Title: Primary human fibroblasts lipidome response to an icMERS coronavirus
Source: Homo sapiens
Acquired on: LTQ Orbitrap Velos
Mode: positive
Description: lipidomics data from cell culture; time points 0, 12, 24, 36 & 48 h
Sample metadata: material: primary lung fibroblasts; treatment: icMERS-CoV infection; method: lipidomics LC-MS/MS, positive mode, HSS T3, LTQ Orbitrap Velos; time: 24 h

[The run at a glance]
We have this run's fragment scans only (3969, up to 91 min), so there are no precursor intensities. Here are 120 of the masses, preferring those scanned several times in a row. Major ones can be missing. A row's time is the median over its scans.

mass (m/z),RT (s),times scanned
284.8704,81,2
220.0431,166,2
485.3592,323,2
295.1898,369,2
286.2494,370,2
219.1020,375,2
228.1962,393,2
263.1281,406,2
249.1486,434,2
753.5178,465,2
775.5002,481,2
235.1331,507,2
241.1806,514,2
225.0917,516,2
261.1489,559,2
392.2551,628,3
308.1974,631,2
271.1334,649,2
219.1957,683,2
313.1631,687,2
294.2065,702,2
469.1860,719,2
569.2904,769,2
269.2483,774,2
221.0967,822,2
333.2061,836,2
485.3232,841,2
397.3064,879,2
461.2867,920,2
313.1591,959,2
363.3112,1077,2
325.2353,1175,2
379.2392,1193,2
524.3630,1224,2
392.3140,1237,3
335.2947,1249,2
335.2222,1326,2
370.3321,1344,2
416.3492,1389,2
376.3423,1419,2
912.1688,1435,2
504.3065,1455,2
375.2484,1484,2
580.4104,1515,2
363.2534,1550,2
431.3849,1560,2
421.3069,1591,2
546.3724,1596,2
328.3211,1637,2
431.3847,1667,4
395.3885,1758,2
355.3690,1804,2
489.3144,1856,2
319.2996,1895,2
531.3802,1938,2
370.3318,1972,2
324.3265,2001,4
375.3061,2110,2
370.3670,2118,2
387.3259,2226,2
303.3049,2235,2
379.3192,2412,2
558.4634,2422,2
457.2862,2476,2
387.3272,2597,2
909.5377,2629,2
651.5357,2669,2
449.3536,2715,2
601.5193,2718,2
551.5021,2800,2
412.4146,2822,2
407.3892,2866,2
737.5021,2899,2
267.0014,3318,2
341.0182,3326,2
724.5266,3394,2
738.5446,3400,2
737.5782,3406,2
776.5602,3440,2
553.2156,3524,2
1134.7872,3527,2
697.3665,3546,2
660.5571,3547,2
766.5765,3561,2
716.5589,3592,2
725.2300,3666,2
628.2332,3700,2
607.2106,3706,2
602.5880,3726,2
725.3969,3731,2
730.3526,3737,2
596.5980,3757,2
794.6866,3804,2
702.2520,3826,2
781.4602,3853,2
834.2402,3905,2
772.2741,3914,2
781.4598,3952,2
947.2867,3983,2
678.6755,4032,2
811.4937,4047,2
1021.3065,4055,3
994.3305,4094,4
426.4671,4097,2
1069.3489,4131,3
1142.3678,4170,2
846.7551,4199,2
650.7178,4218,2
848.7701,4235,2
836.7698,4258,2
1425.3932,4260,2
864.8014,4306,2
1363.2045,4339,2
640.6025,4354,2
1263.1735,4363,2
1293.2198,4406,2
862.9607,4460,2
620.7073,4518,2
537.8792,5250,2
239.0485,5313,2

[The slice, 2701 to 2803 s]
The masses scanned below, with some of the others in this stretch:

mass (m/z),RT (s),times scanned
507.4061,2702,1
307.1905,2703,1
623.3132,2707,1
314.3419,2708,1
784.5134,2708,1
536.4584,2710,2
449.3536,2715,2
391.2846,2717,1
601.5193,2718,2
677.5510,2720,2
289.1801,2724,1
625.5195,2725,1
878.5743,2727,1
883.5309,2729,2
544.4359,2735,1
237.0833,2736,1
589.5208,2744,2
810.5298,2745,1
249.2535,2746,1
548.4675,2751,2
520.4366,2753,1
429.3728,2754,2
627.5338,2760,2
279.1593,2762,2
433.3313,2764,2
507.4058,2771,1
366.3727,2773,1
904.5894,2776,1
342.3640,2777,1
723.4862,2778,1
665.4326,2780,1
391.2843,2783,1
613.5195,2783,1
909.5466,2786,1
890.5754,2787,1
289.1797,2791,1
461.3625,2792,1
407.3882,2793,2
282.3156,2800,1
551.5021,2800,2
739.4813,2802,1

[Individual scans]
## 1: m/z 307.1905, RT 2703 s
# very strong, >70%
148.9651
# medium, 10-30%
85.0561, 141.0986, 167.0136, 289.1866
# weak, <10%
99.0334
Ion formula C18H27O4+; adduct and structure open. This scan alone may not settle the call. Some main peaks are unassigned, so the spectrum may be mixed.

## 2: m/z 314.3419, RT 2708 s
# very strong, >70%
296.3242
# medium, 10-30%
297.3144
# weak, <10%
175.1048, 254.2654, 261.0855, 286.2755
Best ion formula, uncertain: C20H44NO+. Some main peaks are unassigned, so the spectrum may be mixed.

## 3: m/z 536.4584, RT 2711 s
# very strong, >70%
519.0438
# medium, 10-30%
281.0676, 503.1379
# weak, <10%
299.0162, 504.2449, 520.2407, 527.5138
Reads as siloxane background ion. This scan alone may not settle the call. (p = 0.93)

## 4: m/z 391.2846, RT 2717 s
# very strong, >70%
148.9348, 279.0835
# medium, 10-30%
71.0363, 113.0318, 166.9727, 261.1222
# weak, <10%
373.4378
Best ion formula, uncertain: C24H39O4+. This scan alone may not settle the call. Some main peaks are unassigned, so the spectrum may be mixed.

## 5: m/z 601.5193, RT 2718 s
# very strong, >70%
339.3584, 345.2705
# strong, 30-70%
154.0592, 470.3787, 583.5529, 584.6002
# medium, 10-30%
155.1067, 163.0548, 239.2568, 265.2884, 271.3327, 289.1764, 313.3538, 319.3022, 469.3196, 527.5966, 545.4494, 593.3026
Best ion formula, uncertain: C39H69O4+. This scan alone may not settle the call. Some main peaks are unassigned, so the spectrum may be mixed.

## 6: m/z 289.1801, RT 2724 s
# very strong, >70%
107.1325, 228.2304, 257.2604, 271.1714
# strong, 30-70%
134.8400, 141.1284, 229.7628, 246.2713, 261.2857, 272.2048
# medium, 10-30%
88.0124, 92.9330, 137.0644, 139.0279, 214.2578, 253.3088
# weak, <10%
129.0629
Best ion formula, uncertain: C18H25O3+. This ion alone may not settle the call. Some main peaks are unassigned, so the spectrum may be mixed.

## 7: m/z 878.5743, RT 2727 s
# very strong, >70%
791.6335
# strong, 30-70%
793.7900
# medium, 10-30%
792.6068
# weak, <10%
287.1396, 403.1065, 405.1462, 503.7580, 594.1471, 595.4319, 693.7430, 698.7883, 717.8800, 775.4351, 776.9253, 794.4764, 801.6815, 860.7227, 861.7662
Ion formula C45H85NO13P+; adduct and structure open. This ion alone may not settle the call. Some main peaks are unassigned, so the spectrum may be mixed.

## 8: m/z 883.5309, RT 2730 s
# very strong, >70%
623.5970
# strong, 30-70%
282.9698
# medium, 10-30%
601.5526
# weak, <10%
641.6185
Likely formula C45H81O13P ([M+Na]+, ion C45H81NaO13P+). (p = 0.90). Class: Glycerophospholipids. This scan alone may not settle the call.
Peak formulas, by exact mass:
- 623.5970: C40H79O4+

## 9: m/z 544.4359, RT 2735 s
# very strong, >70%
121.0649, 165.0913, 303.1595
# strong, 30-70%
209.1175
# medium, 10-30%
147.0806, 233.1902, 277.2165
Ion formula C34H58NO4+; adduct and structure open. (p = 0.98).
Peak formulas, by exact mass:
- 121.0649: C8H9O+
- 147.0806: C10H11O+
- 165.0913: C10H13O2+
- 209.1175: C12H17O3+
- 233.1902: C16H25O+
- 277.2165: C18H29O2+
- 303.1595: C18H23O4+

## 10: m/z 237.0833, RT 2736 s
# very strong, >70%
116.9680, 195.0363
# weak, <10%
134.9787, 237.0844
Reads as inorganic or metal-containing ion. (p = 0.93)

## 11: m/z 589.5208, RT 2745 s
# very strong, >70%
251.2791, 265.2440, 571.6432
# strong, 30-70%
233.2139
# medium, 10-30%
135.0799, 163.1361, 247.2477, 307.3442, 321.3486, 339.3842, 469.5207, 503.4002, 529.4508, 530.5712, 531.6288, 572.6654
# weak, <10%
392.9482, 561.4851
Ion formula C38H69O4+; adduct and structure open. This scan alone may not settle the call. Some main peaks are unassigned, so the spectrum may be mixed.

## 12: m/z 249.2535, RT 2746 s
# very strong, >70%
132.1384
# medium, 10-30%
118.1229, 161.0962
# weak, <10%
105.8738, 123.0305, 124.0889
By mass alone: 132.1384 C7H18NO+, 118.1229 C6H16NO+.

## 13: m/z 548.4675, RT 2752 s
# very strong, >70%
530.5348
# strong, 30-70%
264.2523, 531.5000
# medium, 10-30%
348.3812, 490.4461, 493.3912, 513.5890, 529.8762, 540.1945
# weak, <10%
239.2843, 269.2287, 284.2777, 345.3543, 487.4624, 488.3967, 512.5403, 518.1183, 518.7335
Ion formula C34H62NO4+; adduct and structure open. This scan alone may not settle the call. Some main peaks are unassigned, so the spectrum may be mixed.

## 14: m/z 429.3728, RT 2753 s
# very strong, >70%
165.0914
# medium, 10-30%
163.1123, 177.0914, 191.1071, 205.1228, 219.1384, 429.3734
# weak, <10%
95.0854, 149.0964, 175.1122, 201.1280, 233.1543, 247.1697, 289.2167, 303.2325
Ion formula C29H49O2+; adduct and structure open. (p = 0.99).
Peak formulas, by exact mass:
- 149.0964: C10H13O+
- 163.1123: C11H15O+
- 165.0914: C10H13O2+
- 175.1122: C12H15O+
- 177.0914: C11H13O2+
- 191.1071: C12H15O2+
- 205.1228: C13H17O2+
- 219.1384: C14H19O2+
- 233.1543: C15H21O2+ (loss of C14H28)
- 429.3734: precursor

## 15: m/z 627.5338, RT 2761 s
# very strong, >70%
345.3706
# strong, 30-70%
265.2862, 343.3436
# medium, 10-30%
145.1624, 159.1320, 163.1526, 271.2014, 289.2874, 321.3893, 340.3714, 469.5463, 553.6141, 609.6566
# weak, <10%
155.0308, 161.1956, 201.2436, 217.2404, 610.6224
Best ion formula, uncertain: C41H71O4+. This scan alone may not settle the call. Some main peaks are unassigned, so the spectrum may be mixed.

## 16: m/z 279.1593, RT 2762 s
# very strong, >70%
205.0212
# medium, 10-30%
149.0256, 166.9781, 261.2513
Best ion formula, uncertain: C16H23O4+. Some main peaks are unassigned, so the spectrum may be mixed.

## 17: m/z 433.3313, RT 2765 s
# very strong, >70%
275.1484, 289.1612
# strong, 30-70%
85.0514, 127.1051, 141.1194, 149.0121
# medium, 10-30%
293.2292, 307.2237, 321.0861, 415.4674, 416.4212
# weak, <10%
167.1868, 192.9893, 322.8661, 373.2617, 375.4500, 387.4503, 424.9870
Best ion formula, uncertain: C27H45O4+. This scan alone may not settle the call. Some main peaks are unassigned, so the spectrum may be mixed.

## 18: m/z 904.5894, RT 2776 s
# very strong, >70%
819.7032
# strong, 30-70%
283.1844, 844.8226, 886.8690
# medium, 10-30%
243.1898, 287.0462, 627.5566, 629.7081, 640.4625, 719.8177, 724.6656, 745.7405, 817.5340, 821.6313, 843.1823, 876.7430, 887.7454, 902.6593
Best ion formula, uncertain: C47H87NO13P+. This scan alone may not settle the call. Some main peaks are unassigned, so the spectrum may be mixed.

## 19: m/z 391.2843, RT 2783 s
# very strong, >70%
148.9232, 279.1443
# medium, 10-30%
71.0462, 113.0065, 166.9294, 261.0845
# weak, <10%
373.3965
Best ion formula, uncertain: C24H39O4+. This scan alone may not settle the call. Some main peaks are unassigned, so the spectrum may be mixed.

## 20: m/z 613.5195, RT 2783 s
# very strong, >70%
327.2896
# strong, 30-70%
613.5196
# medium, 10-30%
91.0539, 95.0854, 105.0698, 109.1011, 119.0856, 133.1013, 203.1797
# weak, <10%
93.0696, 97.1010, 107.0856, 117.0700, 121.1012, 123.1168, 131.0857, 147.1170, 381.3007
Best ion formula, uncertain: C40H69O4+.
Peak formulas, by exact mass:
- 91.0539: C7H7+
- 93.0696: C7H9+
- 95.0854: C7H11+
- 97.1010: C7H13+
- 105.0698: C8H9+
- 107.0856: C8H11+
- 109.1011: C8H13+
- 117.0700: C9H9+
- 119.0856: C9H11+
- 121.1012: C9H13+
- 123.1168: C9H15+
- 131.0857: C10H11+
- 133.1013: C10H13+
- 147.1170: C11H15+
- 203.1797: C15H23+
- 327.2896: C20H39O3+
- 381.3007: C23H41O4+
- 613.5196: precursor

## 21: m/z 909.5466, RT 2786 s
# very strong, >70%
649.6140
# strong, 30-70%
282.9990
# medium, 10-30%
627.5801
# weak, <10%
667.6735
Likely formula C47H83O13P ([M+Na]+, ion C47H83NaO13P+). This scan alone may not settle the call. (p = 0.76).
Peak formulas, by exact mass:
- 649.6140: C42H81O4+

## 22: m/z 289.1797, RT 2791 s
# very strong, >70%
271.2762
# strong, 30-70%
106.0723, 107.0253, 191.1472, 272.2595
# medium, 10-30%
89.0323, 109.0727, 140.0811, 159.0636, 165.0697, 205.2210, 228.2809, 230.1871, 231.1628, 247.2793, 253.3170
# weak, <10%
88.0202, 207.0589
Best ion formula, uncertain: C18H25O3+. This ion alone may not settle the call. Some main peaks are unassigned, so the spectrum may be mixed.

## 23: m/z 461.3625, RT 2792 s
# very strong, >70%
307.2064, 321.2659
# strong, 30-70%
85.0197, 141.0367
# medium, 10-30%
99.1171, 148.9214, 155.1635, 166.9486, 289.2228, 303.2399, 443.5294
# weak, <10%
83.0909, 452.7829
Ion formula C29H49O4+; adduct and structure open. This scan alone may not settle the call. Some main peaks are unassigned, so the spectrum may be mixed.

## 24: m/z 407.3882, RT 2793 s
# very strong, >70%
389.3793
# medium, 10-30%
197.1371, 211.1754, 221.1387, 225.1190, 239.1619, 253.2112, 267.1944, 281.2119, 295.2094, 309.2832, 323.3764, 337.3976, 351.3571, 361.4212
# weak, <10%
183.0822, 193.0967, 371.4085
Likely the lipid FA 27:2 (C27H50O2, [M+H]+). Some main peaks are unassigned, so the spectrum may be mixed.

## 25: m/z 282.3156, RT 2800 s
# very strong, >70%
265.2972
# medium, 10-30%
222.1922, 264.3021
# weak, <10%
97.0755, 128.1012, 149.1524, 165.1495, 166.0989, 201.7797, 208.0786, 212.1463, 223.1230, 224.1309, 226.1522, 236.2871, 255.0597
Best ion formula, uncertain: C19H40N+. This scan alone may not settle the call. Some main peaks are unassigned, so the spectrum may be mixed.

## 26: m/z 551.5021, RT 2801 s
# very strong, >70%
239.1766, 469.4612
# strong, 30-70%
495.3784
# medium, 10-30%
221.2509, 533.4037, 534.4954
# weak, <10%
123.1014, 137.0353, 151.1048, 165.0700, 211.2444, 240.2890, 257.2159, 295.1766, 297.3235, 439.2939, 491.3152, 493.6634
Ion formula C35H67O4+; adduct and structure open. This scan alone may not settle the call. Some main peaks are unassigned, so the spectrum may be mixed.

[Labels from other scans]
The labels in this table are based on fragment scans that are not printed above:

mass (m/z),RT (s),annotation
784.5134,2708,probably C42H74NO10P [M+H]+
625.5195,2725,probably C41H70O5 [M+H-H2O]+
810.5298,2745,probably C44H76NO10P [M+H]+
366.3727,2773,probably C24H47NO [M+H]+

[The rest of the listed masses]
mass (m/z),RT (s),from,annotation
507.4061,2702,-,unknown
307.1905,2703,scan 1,probably C18H27O4+ (the spectrum may be mixed)
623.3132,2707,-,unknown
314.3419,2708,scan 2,tentatively C20H44NO+ (the spectrum may be mixed)
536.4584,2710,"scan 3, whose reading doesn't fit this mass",unknown
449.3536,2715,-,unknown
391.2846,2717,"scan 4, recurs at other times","tentatively C24H39O4+ (the spectrum may be mixed) (perhaps background, or a peak's tail)"
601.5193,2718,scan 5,tentatively C39H69O4+ (the spectrum may be mixed)
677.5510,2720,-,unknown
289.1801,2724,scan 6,tentatively C18H25O3+ (the spectrum may be mixed)
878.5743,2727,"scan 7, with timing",probably [M+NH4]+ of the molecule that gives 883.5309 (C45H81O13P)
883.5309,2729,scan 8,probably C45H81O13P [M+Na]+
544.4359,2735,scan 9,C34H58NO4+
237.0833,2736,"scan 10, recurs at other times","probably an inorganic or metal-containing ion (perhaps background, or a peak's tail)"
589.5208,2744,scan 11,probably C38H69O4+ (the spectrum may be mixed)
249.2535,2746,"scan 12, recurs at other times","unknown (perhaps background, or a peak's tail)"
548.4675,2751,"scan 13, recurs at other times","probably C34H62NO4+ (the spectrum may be mixed) (perhaps background, or a peak's tail)"
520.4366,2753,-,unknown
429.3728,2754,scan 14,C29H49O2+
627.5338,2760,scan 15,tentatively C41H71O4+ (the spectrum may be mixed)
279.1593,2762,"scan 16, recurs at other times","tentatively C16H23O4+ (the spectrum may be mixed) (perhaps background, or a peak's tail)"
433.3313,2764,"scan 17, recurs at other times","tentatively C27H45O4+ (the spectrum may be mixed) (perhaps background, or a peak's tail)"
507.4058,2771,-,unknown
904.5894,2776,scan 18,tentatively C47H87NO13P+ (the spectrum may be mixed)
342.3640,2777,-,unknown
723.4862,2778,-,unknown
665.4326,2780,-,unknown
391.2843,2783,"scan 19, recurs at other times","tentatively C24H39O4+ (the spectrum may be mixed) (perhaps background, or a peak's tail)"
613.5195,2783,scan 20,tentatively C40H69O4+
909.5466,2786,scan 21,probably C47H83O13P [M+Na]+
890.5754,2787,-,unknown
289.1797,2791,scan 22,tentatively C18H25O3+ (the spectrum may be mixed)
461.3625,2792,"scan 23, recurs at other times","probably C29H49O4+ (the spectrum may be mixed) (perhaps background, or a peak's tail)"
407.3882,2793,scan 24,"likely FA 27:2, C27H50O2 [M+H]+ (the spectrum may be mixed)"
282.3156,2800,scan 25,tentatively C19H40N+ (the spectrum may be mixed)
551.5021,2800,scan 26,probably C35H67O4+ (the spectrum may be mixed)
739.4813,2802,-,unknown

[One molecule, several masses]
- At 2729 s, 2 masses probably come from one molecule, C45H81O13P: 883.5309 [M+Na]+ and 878.5743 [M+NH4]+.